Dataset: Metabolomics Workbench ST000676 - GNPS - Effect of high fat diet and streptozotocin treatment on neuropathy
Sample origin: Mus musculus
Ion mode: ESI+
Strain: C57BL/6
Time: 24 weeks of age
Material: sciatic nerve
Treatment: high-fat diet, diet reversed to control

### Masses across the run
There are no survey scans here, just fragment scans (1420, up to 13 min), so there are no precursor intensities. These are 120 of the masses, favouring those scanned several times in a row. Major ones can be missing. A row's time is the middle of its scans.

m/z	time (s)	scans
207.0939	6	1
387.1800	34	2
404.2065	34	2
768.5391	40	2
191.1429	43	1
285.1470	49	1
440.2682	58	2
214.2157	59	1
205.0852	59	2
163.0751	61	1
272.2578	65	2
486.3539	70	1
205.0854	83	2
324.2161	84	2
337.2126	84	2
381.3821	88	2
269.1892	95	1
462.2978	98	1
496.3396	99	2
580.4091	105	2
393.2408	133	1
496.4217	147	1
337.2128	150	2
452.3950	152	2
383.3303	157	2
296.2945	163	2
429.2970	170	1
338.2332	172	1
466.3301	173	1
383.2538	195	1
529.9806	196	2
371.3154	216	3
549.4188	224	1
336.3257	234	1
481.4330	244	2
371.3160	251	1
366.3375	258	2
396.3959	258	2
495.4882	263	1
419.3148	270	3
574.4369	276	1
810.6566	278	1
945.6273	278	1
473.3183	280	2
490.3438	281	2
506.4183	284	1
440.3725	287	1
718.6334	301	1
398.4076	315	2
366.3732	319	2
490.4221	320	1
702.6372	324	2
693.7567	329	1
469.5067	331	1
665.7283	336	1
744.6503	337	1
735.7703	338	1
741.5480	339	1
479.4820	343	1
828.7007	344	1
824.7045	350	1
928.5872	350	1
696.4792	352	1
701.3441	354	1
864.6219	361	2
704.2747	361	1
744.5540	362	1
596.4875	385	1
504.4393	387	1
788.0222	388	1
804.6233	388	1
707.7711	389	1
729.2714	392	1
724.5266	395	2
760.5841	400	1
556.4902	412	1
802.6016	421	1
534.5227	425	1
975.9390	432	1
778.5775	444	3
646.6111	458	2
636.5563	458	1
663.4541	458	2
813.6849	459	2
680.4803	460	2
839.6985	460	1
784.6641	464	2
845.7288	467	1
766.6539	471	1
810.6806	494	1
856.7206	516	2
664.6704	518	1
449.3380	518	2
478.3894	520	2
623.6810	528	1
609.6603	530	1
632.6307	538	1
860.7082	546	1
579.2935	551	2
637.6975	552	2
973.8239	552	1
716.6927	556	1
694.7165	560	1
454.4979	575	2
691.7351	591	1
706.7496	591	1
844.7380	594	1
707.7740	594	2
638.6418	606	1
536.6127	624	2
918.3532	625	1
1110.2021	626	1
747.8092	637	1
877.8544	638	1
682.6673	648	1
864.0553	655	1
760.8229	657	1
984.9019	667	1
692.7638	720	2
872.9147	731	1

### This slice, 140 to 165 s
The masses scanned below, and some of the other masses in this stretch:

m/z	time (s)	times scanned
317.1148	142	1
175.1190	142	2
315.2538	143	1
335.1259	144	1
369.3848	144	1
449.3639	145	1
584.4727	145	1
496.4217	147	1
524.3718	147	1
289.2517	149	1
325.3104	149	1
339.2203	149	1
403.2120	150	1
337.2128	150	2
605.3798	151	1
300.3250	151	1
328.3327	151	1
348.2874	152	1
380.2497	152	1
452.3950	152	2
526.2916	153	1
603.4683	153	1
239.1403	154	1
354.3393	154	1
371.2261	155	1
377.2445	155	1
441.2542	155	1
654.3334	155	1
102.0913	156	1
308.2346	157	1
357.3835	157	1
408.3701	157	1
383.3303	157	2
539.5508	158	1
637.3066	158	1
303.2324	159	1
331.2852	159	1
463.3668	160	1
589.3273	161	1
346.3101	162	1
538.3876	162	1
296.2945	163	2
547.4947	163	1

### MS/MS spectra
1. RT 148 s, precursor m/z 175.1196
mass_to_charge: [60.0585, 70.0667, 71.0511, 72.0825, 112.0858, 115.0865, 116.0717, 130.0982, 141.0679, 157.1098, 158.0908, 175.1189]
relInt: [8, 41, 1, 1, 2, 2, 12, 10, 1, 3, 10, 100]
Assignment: The ion is C6H15N4O2+. This scan alone may not settle the call.

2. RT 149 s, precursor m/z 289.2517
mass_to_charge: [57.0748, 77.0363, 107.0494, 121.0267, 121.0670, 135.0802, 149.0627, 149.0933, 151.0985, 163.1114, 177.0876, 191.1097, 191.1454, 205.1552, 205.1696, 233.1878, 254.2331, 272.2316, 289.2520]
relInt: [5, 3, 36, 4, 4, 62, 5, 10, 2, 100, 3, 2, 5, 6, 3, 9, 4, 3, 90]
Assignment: Ion formula probably C20H33O+. This ion alone may not settle the call. (p = 0.55).
Peak assignments:
107.0494 = C7H7O+
135.0802 = C9H11O+
163.1114 = C11H15O+
289.2520 = precursor

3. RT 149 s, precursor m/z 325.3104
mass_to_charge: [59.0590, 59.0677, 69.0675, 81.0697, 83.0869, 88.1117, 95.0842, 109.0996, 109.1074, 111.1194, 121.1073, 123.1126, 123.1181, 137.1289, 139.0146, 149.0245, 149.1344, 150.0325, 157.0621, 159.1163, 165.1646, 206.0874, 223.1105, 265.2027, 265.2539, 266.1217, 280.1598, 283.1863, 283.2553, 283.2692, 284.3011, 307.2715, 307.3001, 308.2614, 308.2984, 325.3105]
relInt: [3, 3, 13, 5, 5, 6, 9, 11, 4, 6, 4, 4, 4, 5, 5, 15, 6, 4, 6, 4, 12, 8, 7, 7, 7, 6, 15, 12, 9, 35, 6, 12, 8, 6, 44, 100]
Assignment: Ion formula probably C21H41O2+.

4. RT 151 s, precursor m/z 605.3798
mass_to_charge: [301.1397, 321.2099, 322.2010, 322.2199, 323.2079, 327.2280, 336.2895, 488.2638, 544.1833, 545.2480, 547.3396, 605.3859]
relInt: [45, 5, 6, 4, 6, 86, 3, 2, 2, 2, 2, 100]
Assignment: Ranked ion formulas (unconfirmed): C33H53N2O8+ 0.16.

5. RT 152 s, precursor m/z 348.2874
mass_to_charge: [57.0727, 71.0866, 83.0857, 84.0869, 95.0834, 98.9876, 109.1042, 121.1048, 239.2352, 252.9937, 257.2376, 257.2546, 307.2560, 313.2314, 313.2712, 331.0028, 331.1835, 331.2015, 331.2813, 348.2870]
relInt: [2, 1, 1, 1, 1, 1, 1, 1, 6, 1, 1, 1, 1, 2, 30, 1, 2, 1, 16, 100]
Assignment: The ion is C20H39NNaO2+. This ion alone may not settle the call.

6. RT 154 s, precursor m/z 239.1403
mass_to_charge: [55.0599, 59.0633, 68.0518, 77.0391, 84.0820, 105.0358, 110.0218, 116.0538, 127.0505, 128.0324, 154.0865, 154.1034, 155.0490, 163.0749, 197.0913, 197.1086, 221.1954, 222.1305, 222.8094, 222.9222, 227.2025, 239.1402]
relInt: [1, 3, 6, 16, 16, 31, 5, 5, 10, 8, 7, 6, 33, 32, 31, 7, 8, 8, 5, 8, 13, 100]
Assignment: Fragments with one fitting formula: 154.0865 C8H12NO2+, 77.0391 C6H5+.

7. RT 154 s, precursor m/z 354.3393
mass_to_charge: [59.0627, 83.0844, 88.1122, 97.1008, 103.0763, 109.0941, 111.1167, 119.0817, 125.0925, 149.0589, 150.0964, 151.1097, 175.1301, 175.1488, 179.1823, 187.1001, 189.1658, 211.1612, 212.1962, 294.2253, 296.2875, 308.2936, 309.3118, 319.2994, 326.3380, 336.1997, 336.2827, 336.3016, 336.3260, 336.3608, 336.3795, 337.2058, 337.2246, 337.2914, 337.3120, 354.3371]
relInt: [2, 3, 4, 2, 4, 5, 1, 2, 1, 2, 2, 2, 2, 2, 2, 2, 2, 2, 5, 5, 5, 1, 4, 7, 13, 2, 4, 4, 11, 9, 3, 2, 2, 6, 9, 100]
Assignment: Precursor loses NH3 to 337.3120. Fragments with one fitting formula: 111.1167 C8H15+, 103.0763 C5H11O2+, 97.1008 C7H13+, 88.1122 C5H14N+.

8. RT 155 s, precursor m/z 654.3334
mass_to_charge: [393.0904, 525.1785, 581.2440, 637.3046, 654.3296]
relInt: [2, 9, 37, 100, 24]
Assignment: Tentatively CC(C)(C)c1ccc(OP2(=O)OCC3(CO2)COP(=O)(Oc2ccc(C(C)(C)C)cc2C(C)(C)C)OC3)c(C(C)(C)C)c1 (C33H50O8P2, [M+NH4]+). (p = 0.63).
Peak assignments:
525.1785 = C25H35O8P2+
581.2440 = C29H43O8P2+ loss of C4H11N
637.3046 = C33H51O8P2+ loss of NH3
654.3296 = precursor
Chance of each structure for C33H50O8P2 [M+NH4]+:
CC(C)(C)c1ccc(OP2(=O)OCC3(CO2)COP(=O)(Oc2ccc(C(C)(C)C)cc2C(C)(C)C)OC3)c(C(C)(C)C)c1 0.63
none of these 0.37

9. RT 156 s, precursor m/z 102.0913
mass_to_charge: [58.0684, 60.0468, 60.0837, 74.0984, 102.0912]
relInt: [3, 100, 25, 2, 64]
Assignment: Ion formula probably C5H12NO+.

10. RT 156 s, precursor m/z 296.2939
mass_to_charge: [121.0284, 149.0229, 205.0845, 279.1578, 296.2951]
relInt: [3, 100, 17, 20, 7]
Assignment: Ion formula probably C19H38NO+. Possibly formed in the source. Much of the strong signal is not assigned to this ion.

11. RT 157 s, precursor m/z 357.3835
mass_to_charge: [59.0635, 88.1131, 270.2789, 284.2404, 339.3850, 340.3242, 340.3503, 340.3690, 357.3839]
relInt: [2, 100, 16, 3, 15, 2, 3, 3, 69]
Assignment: Ranked ion formulas (unconfirmed): C22H49N2O+ 0.47. Fragments with one fitting formula: 88.1131 C5H14N+.

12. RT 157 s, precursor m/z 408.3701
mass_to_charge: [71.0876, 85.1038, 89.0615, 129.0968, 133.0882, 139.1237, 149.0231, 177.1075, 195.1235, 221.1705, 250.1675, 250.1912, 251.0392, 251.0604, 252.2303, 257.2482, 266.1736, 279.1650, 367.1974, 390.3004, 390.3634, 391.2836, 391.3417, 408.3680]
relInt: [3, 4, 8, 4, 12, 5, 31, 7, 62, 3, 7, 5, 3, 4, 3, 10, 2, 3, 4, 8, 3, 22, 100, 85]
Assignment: Likely formula C22H46O5 ([M+NH4]+, ion C22H50NO5+). This scan alone may not settle the call. (p = 0.73).
Peak assignments:
195.1235 = C8H19O5+
391.3417 = C22H47O5+ loss of NH3
408.3680 = precursor
Chance of each structure for C22H46O5 [M+NH4]+:
2-[2-[2-(2-tetradecoxyethoxy)ethoxy]ethoxy]ethanol, CCCCCCCCCCCCCCOCCOCCOCCOCCO 0.31
none of these 0.69

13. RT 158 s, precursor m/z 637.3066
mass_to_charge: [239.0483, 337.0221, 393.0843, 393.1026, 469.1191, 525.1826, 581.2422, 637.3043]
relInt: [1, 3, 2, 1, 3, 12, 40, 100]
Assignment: Elutes with scan 8, and together they fit one molecule, C33H50O8P2, as [M+NH4]+ there and [M+H]+ here. So this ion is probably C33H51O8P2+.
Peak assignments:
393.0843 = C15H23O8P2+
469.1191 = C21H27O8P2+
525.1826 = C25H35O8P2+
581.2422 = C29H43O8P2+ loss of C4H8
637.3043 = precursor

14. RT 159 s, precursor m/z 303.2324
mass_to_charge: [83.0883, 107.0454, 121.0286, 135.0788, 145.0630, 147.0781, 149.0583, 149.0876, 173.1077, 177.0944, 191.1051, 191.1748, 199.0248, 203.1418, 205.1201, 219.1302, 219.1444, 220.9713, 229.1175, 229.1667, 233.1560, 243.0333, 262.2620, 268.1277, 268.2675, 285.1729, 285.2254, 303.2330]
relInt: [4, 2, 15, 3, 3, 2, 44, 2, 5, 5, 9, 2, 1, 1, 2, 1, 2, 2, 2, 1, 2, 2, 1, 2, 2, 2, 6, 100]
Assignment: Ion formula probably C20H31O2+. This scan alone may not settle the call.

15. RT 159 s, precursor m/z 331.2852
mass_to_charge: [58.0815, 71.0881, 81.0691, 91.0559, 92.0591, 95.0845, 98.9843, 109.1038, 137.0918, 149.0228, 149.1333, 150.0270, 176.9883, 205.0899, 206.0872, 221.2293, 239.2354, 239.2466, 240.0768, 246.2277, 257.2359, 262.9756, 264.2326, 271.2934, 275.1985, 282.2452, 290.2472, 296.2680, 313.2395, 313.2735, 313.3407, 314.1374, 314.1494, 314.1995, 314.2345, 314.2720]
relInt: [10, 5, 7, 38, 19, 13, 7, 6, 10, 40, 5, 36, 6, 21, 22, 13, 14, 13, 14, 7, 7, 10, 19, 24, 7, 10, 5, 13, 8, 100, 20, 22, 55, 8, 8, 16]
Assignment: Tentatively the lipid MG 16:0 (C19H38O4, [M+H]+).

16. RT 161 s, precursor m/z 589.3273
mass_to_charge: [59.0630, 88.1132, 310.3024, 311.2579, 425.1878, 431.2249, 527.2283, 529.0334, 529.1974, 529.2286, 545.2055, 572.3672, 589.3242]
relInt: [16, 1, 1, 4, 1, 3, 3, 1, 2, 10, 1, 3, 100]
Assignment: Ion formula probably C35H45N2O6+. This ion alone may not settle the call.

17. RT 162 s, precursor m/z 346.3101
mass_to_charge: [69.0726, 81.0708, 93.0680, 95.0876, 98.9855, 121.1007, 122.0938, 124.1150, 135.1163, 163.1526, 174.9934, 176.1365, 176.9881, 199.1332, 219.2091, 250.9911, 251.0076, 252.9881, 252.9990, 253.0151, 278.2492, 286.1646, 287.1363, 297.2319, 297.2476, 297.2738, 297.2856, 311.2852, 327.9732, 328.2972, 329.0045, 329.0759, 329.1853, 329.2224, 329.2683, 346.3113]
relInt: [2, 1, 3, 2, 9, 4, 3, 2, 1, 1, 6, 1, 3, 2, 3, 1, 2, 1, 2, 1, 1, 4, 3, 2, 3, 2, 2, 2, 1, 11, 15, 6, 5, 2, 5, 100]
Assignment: Ion formula probably C23H40NO+.

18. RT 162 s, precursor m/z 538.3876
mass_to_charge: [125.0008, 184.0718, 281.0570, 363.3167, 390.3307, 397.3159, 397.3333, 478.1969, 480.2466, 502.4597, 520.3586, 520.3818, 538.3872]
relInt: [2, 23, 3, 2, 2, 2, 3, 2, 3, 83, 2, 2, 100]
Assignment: The ion is C27H57NO7P+. This scan alone may not settle the call.

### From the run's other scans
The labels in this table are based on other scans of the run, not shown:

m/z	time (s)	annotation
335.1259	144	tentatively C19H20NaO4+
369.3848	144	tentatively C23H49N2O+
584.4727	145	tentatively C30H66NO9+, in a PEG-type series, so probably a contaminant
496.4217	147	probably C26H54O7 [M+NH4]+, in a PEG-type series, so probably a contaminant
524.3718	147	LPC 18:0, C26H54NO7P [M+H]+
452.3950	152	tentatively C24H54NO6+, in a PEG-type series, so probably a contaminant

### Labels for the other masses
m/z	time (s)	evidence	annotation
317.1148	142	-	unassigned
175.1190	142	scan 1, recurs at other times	probably C6H15N4O2+ (perhaps background, or a peak's tail)
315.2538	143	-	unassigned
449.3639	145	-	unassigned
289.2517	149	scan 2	tentatively C20H33O+
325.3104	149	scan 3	tentatively C21H41O2+
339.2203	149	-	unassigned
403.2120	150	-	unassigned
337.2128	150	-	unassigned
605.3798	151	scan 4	unassigned
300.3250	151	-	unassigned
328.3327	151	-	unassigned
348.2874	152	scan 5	probably C20H39NNaO2+
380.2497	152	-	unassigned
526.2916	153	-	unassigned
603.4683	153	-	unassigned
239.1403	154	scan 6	unassigned
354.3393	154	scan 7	unassigned
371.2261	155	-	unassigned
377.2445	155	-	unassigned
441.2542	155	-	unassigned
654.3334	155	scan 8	tentatively CC(C)(C)c1ccc(OP2(=O)OCC3(CO2)COP(=O)(Oc2ccc(C(C)(C)C)cc2C(C)(C)C)OC3)c(C(C)(C)C)c1, C33H50O8P2 [M+NH4]+, usually a lab contaminant
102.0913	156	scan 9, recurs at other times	tentatively C5H12NO+ (perhaps background, or a peak's tail)
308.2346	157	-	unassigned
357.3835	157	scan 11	unassigned
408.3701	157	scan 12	probably C22H46O5 [M+NH4]+, in a PEG-type series, so probably a contaminant
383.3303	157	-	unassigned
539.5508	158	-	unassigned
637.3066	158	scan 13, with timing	probably [M+H]+ of the molecule that gives 654.3334 (C33H50O8P2), usually a lab contaminant
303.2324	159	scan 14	tentatively C20H31O2+
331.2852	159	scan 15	tentatively MG 16:0, C19H38O4 [M+H]+
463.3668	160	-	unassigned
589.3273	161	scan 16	tentatively C35H45N2O6+
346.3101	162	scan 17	tentatively C23H40NO+
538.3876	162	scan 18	probably C27H57NO7P+
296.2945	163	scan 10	tentatively C19H38NO+ (the spectrum may be mixed)
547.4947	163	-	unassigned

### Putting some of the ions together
- At 155 s, 2 masses probably come from one molecule, tentatively CC(C)(C)c1ccc(OP2(=O)OCC3(CO2)COP(=O)(Oc2ccc(C(C)(C)C)cc2C(C)(C)C)OC3)c(C(C)(C)C)c1 (C33H50O8P2), usually a lab contaminant: 654.3334 [M+NH4]+ and 637.3066 [M+H]+.